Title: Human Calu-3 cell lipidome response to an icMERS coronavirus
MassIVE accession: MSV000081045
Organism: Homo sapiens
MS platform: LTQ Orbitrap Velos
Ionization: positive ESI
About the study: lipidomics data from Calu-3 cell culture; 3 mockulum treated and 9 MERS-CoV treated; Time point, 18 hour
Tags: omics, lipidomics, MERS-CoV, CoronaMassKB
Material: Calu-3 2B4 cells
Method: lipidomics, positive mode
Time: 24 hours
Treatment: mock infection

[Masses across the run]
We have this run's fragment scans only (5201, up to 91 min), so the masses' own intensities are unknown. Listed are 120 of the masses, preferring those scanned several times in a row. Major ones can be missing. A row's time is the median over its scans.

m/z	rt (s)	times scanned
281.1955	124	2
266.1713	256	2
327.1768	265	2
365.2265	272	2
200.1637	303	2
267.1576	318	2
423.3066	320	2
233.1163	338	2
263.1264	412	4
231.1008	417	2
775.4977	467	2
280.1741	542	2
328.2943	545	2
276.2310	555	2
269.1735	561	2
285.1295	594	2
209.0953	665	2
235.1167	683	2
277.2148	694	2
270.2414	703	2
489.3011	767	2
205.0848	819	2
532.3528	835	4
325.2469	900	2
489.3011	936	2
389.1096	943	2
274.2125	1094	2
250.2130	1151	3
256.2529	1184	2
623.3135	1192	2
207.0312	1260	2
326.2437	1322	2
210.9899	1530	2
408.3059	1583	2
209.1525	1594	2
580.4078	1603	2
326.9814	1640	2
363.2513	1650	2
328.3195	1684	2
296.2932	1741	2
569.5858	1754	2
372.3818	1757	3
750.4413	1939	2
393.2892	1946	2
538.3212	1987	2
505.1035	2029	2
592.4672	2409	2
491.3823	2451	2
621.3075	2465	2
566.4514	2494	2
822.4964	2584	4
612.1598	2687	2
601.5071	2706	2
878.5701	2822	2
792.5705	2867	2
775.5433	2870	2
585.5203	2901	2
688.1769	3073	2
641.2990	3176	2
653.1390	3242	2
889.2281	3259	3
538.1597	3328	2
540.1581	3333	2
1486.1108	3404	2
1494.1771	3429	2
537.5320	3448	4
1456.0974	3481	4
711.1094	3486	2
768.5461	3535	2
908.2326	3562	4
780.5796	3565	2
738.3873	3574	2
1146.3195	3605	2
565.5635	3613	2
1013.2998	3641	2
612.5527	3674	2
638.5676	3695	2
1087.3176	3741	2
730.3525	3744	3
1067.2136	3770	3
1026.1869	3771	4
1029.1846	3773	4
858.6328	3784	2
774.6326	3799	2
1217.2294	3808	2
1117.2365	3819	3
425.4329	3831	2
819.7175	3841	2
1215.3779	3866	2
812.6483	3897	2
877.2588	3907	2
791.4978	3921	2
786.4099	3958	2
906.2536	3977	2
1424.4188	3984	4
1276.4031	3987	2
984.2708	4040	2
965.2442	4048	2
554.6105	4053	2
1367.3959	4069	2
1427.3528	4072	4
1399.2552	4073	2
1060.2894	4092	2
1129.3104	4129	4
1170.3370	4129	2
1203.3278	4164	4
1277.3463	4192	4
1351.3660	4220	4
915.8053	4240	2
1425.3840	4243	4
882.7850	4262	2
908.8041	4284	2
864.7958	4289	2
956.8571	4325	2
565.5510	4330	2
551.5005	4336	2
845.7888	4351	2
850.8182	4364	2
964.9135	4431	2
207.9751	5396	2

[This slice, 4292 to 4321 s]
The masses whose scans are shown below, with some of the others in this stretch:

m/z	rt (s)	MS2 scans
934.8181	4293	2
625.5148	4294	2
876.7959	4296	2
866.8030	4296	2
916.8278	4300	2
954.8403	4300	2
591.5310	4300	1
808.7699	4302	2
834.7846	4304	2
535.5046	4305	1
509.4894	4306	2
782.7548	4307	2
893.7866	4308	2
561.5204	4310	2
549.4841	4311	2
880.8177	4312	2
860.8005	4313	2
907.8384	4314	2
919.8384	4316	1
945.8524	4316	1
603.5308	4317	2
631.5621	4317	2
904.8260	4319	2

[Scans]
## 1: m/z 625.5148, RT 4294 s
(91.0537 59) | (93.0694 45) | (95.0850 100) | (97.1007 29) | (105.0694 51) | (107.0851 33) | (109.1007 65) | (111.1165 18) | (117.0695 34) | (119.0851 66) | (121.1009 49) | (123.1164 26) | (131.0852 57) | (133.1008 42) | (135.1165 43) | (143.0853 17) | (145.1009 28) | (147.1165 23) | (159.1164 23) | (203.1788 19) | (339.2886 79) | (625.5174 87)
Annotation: The ion is C41H69O4+. Likely class: Glycerolipids.
Peaks: 91.0537: C7H7+ | 93.0694: C7H9+ | 95.0850: C7H11+ | 97.1007: C7H13+ | 105.0694: C8H9+ | 107.0851: C8H11+ | 109.1007: C8H13+ | 111.1165: C8H15+ | 117.0695: C9H9+ | 119.0851: C9H11+ | 121.1009: C9H13+ | 123.1164: C9H15+ | 131.0852: C10H11+ | 133.1008: C10H13+ | 135.1165: C10H15+ | 143.0853: C11H11+ | 145.1009: C11H13+ | 147.1165: C11H15+ | 159.1164: C12H15+ | 203.1788: C15H23+ | 339.2886: C21H39O3+ | 625.5174: precursor

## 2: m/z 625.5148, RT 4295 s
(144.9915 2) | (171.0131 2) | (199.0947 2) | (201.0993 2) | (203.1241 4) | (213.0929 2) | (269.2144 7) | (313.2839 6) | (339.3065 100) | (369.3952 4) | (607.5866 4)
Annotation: Tentative composition C39H70NaO4+. This ion alone may not settle the call.

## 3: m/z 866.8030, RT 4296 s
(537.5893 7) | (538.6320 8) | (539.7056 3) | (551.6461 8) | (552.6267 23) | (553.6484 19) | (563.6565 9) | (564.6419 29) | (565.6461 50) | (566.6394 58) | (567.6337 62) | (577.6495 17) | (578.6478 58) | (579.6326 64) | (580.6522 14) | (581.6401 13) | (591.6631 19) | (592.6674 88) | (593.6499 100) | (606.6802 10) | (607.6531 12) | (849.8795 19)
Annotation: Tentative composition C54H106NO6+. What was isolated is the M+2 isotope of that ion.

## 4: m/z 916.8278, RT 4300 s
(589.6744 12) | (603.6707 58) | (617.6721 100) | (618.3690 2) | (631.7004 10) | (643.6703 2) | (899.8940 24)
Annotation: Tentative composition C58H110NO6+.

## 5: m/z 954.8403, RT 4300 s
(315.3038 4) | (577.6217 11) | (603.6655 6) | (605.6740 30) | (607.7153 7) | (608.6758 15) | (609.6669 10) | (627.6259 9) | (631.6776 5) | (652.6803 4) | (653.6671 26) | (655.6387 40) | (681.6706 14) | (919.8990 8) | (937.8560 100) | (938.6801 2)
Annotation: Tentative composition C61H112NO6+. This scan alone may not settle the call.

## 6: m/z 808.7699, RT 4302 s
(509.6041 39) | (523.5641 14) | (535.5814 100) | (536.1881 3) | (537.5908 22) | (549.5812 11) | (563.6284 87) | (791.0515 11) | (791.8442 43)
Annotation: Tentative composition C51H102NO5+. This scan alone may not settle the call.

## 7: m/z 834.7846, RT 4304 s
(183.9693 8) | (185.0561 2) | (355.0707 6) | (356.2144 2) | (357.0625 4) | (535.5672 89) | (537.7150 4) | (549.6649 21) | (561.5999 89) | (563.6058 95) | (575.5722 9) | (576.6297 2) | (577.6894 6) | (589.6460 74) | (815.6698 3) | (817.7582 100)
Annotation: Tentative composition C53H104NO5+. This scan alone may not settle the call.

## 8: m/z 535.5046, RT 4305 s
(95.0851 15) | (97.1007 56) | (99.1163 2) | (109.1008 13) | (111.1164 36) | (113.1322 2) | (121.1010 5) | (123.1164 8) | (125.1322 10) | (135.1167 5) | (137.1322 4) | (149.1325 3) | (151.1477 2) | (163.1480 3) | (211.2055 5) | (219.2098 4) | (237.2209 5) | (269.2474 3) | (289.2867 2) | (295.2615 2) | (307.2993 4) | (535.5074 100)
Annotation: Tentative composition C35H67O3+.
Peaks: 95.0851: C7H11+ | 97.1007: C7H13+ | 109.1008: C8H13+ | 111.1164: C8H15+ | 121.1010: C9H13+ | 123.1164: C9H15+ | 125.1322: C9H17+ | 135.1167: C10H15+ | 137.1322: C10H17+ | 149.1325: C11H17+ | 151.1477: C11H19+ | 163.1480: C12H19+ | 211.2055: C14H27O+ | 219.2098: C16H27+ | 237.2209: C16H29O+ | 269.2474: C17H33O2+ | 307.2993: C21H39O+ | 535.5074: precursor

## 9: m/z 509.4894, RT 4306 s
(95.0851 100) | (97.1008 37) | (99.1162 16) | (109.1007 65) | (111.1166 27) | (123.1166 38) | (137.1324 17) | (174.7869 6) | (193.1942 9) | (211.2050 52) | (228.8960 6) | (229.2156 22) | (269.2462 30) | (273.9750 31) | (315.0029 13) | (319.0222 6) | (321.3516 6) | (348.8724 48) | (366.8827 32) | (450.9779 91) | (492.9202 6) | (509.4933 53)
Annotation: Tentative composition C33H65O3+. This scan alone may not settle the call.
Peaks: 95.0851: C7H11+ | 97.1008: C7H13+ | 99.1162: C7H15+ | 109.1007: C8H13+ | 111.1166: C8H15+ | 123.1166: C9H15+ | 137.1324: C10H17+ | 193.1942: C14H25+ | 211.2050: C14H27O+ | 229.2156: C14H29O2+ | 269.2462: C17H33O2+ | 321.3516: C23H45+ | 509.4933: precursor

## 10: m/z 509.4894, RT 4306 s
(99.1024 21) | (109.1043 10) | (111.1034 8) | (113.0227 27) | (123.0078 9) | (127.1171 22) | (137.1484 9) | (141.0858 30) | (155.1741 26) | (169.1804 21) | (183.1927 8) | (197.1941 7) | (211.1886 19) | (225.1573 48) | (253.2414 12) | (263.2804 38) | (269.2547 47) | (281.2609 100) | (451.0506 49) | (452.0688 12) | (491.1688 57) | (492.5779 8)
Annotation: Tentative composition C33H65O3+. This scan alone may not settle the call. Much of the strong signal is not assigned to this ion.

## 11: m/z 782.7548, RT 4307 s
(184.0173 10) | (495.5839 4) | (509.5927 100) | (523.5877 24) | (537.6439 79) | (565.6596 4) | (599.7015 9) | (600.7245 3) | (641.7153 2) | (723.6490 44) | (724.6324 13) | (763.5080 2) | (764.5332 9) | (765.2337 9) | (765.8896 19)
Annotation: Tentative composition C49H100NO5+.

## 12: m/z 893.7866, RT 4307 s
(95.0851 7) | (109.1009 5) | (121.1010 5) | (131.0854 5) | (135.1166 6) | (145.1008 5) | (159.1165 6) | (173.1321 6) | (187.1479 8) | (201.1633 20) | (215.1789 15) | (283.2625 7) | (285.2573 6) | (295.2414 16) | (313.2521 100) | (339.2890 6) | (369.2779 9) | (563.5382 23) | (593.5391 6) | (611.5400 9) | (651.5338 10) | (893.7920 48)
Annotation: Low-mass fragments fit 173.1321 C13H17+, 159.1165 C12H15+, 145.1008 C11H13+, 135.1166 C10H15+, 131.0854 C10H11+, 121.1010 C9H13+, 109.1009 C8H13+, 95.0851 C7H11+. Formula: undetermined. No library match.

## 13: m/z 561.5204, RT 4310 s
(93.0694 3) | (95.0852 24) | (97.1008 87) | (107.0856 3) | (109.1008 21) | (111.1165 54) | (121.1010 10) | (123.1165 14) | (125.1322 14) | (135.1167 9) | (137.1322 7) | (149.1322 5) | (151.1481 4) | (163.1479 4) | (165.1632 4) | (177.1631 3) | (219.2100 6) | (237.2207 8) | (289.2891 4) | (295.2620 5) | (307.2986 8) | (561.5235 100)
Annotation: Formula candidates: C37H69O3+, score 0.87. Under C37H69O3+: peaks explained: 307.2986 C21H39O+, 295.2620 C19H35O2+, 289.2891 C21H37+, 237.2207 C16H29O+, 219.2100 C16H27+, 165.1632 C12H21+, 163.1479 C12H19+, 151.1481 C11H19+, 149.1322 C11H17+, 137.1322 C10H17+, 135.1167 C10H15+, 125.1322 C9H17+, 123.1165 C9H15+, 121.1010 C9H13+, 111.1165 C8H15+, 109.1008 C8H13+, 97.1008 C7H13+, 95.0852 C7H11+. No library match.

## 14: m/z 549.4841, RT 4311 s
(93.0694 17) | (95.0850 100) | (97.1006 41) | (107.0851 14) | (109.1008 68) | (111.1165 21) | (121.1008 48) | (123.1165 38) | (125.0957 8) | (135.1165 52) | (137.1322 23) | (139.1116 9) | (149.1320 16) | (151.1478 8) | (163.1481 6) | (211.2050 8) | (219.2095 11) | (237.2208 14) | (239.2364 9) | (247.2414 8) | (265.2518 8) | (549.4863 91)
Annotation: The ion is C35H65O4+. Likely class: Glycerolipids.
Peaks: 93.0694: C7H9+ | 95.0850: C7H11+ | 97.1006: C7H13+ | 107.0851: C8H11+ | 109.1008: C8H13+ | 111.1165: C8H15+ | 121.1008: C9H13+ | 123.1165: C9H15+ | 125.0957: C8H13O+ | 135.1165: C10H15+ | 137.1322: C10H17+ | 139.1116: C9H15O+ | 149.1320: C11H17+ | 151.1478: C11H19+ | 163.1481: C12H19+ | 211.2050: C14H27O+ | 219.2095: C16H27+ | 237.2208: C16H29O+ | 239.2364: C16H31O+ | 247.2414: C18H31+ | 265.2518: C18H33O+ | 549.4863: precursor

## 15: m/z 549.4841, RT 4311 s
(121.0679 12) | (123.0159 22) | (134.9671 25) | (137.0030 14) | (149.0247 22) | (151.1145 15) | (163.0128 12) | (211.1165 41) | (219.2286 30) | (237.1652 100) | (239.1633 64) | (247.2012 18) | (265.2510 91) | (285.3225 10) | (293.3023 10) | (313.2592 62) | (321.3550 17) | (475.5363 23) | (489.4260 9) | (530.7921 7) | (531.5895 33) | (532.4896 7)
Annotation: The ion is C35H65O4+. This scan alone may not settle the call.

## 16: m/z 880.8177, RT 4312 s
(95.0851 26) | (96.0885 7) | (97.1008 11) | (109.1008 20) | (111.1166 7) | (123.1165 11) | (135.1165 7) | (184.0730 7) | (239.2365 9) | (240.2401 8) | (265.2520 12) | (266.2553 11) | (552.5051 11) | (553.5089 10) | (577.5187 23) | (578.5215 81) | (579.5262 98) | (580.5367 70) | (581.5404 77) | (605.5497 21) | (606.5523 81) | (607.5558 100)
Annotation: Tentative composition C55H108NO6+. What was isolated is the M+2 isotope of that ion.

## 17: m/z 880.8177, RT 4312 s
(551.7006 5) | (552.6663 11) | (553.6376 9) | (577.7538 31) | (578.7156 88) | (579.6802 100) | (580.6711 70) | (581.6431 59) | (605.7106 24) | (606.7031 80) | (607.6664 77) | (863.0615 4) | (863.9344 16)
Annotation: Tentative composition C55H108NO6+. What was isolated is the M+2 isotope of that ion.

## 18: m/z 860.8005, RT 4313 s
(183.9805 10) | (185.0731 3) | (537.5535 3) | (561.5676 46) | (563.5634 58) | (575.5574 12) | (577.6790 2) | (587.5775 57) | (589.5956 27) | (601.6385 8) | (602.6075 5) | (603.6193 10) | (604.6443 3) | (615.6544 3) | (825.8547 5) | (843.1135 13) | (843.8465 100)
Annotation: Tentative composition C55H106NO5+. This scan alone may not settle the call.

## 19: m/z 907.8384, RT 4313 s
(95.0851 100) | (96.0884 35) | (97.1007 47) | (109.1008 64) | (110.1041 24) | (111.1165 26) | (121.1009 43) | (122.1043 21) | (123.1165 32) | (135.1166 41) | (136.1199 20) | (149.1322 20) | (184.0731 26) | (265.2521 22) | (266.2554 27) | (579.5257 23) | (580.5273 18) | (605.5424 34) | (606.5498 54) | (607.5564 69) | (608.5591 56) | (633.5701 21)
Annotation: Low-mass fragments fit 149.1322 C11H17+, 135.1166 C10H15+, 123.1165 C9H15+, 121.1009 C9H13+, 111.1165 C8H15+, 109.1008 C8H13+, 97.1007 C7H13+, 95.0851 C7H11+. Formula: undetermined. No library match.

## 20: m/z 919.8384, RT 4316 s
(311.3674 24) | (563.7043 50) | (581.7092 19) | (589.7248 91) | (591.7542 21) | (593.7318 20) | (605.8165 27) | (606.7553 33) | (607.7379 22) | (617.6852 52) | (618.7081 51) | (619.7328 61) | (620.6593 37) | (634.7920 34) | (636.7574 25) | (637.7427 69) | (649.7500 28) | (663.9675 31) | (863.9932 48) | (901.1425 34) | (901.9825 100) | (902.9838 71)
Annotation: Tentative composition C57H111N2O6+. This ion alone may not settle the call.

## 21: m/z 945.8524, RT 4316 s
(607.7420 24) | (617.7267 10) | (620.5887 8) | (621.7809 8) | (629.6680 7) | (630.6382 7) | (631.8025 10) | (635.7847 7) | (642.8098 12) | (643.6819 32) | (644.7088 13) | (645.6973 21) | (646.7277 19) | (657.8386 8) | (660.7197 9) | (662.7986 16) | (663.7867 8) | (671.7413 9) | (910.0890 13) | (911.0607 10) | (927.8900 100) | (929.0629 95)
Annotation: Tentative composition C59H113N2O6+. This ion alone may not settle the call.

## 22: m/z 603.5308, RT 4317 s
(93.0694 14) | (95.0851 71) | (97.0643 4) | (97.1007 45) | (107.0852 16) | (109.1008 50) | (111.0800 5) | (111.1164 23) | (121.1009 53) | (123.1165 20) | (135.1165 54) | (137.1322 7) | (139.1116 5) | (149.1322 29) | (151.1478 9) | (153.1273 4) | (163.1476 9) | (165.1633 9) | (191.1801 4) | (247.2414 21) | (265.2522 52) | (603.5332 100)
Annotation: The ion is C39H71O4+. Likely class: Glycerolipids.
Peaks: 93.0694: C7H9+ | 95.0851: C7H11+ | 97.0643: C6H9O+ | 97.1007: C7H13+ | 107.0852: C8H11+ | 109.1008: C8H13+ | 111.0800: C7H11O+ | 111.1164: C8H15+ | 121.1009: C9H13+ | 123.1165: C9H15+ | 135.1165: C10H15+ | 137.1322: C10H17+ | 139.1116: C9H15O+ | 149.1322: C11H17+ | 151.1478: C11H19+ | 153.1273: C10H17O+ | 163.1476: C12H19+ | 165.1633: C12H21+ | 247.2414: C18H31+ | 265.2522: C18H33O+ | 603.5332: precursor

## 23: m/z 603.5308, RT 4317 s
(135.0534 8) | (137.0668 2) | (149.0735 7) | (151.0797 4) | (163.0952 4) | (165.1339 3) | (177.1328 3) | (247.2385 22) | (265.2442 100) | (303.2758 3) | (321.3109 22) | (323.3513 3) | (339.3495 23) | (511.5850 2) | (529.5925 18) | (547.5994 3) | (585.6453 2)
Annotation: Tentative composition C39H71O4+. Much of the strong signal is not assigned to this ion.

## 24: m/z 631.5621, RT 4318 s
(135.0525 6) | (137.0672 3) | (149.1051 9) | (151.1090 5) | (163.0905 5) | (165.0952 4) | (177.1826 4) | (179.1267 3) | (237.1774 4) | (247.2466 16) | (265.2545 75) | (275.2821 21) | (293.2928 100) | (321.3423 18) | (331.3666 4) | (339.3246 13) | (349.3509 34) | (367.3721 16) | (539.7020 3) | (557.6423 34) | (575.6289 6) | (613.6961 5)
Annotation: Tentative composition C41H75O4+. This scan alone may not settle the call.

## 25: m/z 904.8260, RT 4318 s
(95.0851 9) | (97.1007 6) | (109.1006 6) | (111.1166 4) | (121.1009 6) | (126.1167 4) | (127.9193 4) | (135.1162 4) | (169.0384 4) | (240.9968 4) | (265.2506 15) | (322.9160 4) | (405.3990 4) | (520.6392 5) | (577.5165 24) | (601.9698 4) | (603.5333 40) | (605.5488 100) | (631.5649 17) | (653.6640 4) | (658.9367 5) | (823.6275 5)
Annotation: Lipid: TG 54:2 (C57H106O6, [M+NH4]+). Sum composition; the individual chains are not resolved.
Peaks: 95.0851: C7H11+ | 97.1007: C7H13+ | 109.1006: C8H13+ | 111.1166: C8H15+ | 121.1009: C9H13+ | 135.1162: C10H15+ | 577.5165: C37H69O4+ | 603.5333: C39H71O4+ | 605.5488: C39H73O4+ | 631.5649: C41H75O4+

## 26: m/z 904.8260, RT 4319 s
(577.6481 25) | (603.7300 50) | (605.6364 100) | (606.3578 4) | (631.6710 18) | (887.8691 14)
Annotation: Tentative composition C57H110NO6+. This scan alone may not settle the call.

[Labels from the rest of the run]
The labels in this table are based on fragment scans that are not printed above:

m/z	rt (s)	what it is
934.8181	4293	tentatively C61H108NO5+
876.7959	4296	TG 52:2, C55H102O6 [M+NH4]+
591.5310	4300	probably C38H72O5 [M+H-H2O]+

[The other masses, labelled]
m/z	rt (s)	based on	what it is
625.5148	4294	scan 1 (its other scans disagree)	C41H69O4+
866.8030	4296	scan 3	perhaps an isotope peak of C54H106NO6+
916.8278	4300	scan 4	tentatively C58H110NO6+
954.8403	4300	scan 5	tentatively C61H112NO6+
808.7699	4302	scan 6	tentatively C51H102NO5+
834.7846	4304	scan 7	tentatively C53H104NO5+
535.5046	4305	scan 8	tentatively C35H67O3+
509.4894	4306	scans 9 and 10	tentatively C33H65O3+
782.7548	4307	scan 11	tentatively C49H100NO5+
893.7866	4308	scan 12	no label
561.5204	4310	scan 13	no label
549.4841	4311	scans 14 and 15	C35H65O4+
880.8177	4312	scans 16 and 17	perhaps an isotope peak of C55H108NO6+
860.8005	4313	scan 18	tentatively C55H106NO5+
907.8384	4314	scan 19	no label
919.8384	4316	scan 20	tentatively C57H111N2O6+
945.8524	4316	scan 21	tentatively C59H113N2O6+
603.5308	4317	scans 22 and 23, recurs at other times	C39H71O4+ (perhaps background, or a peak's tail)
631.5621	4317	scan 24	tentatively C41H75O4+
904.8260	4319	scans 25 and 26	TG 54:2, C57H106O6 [M+NH4]+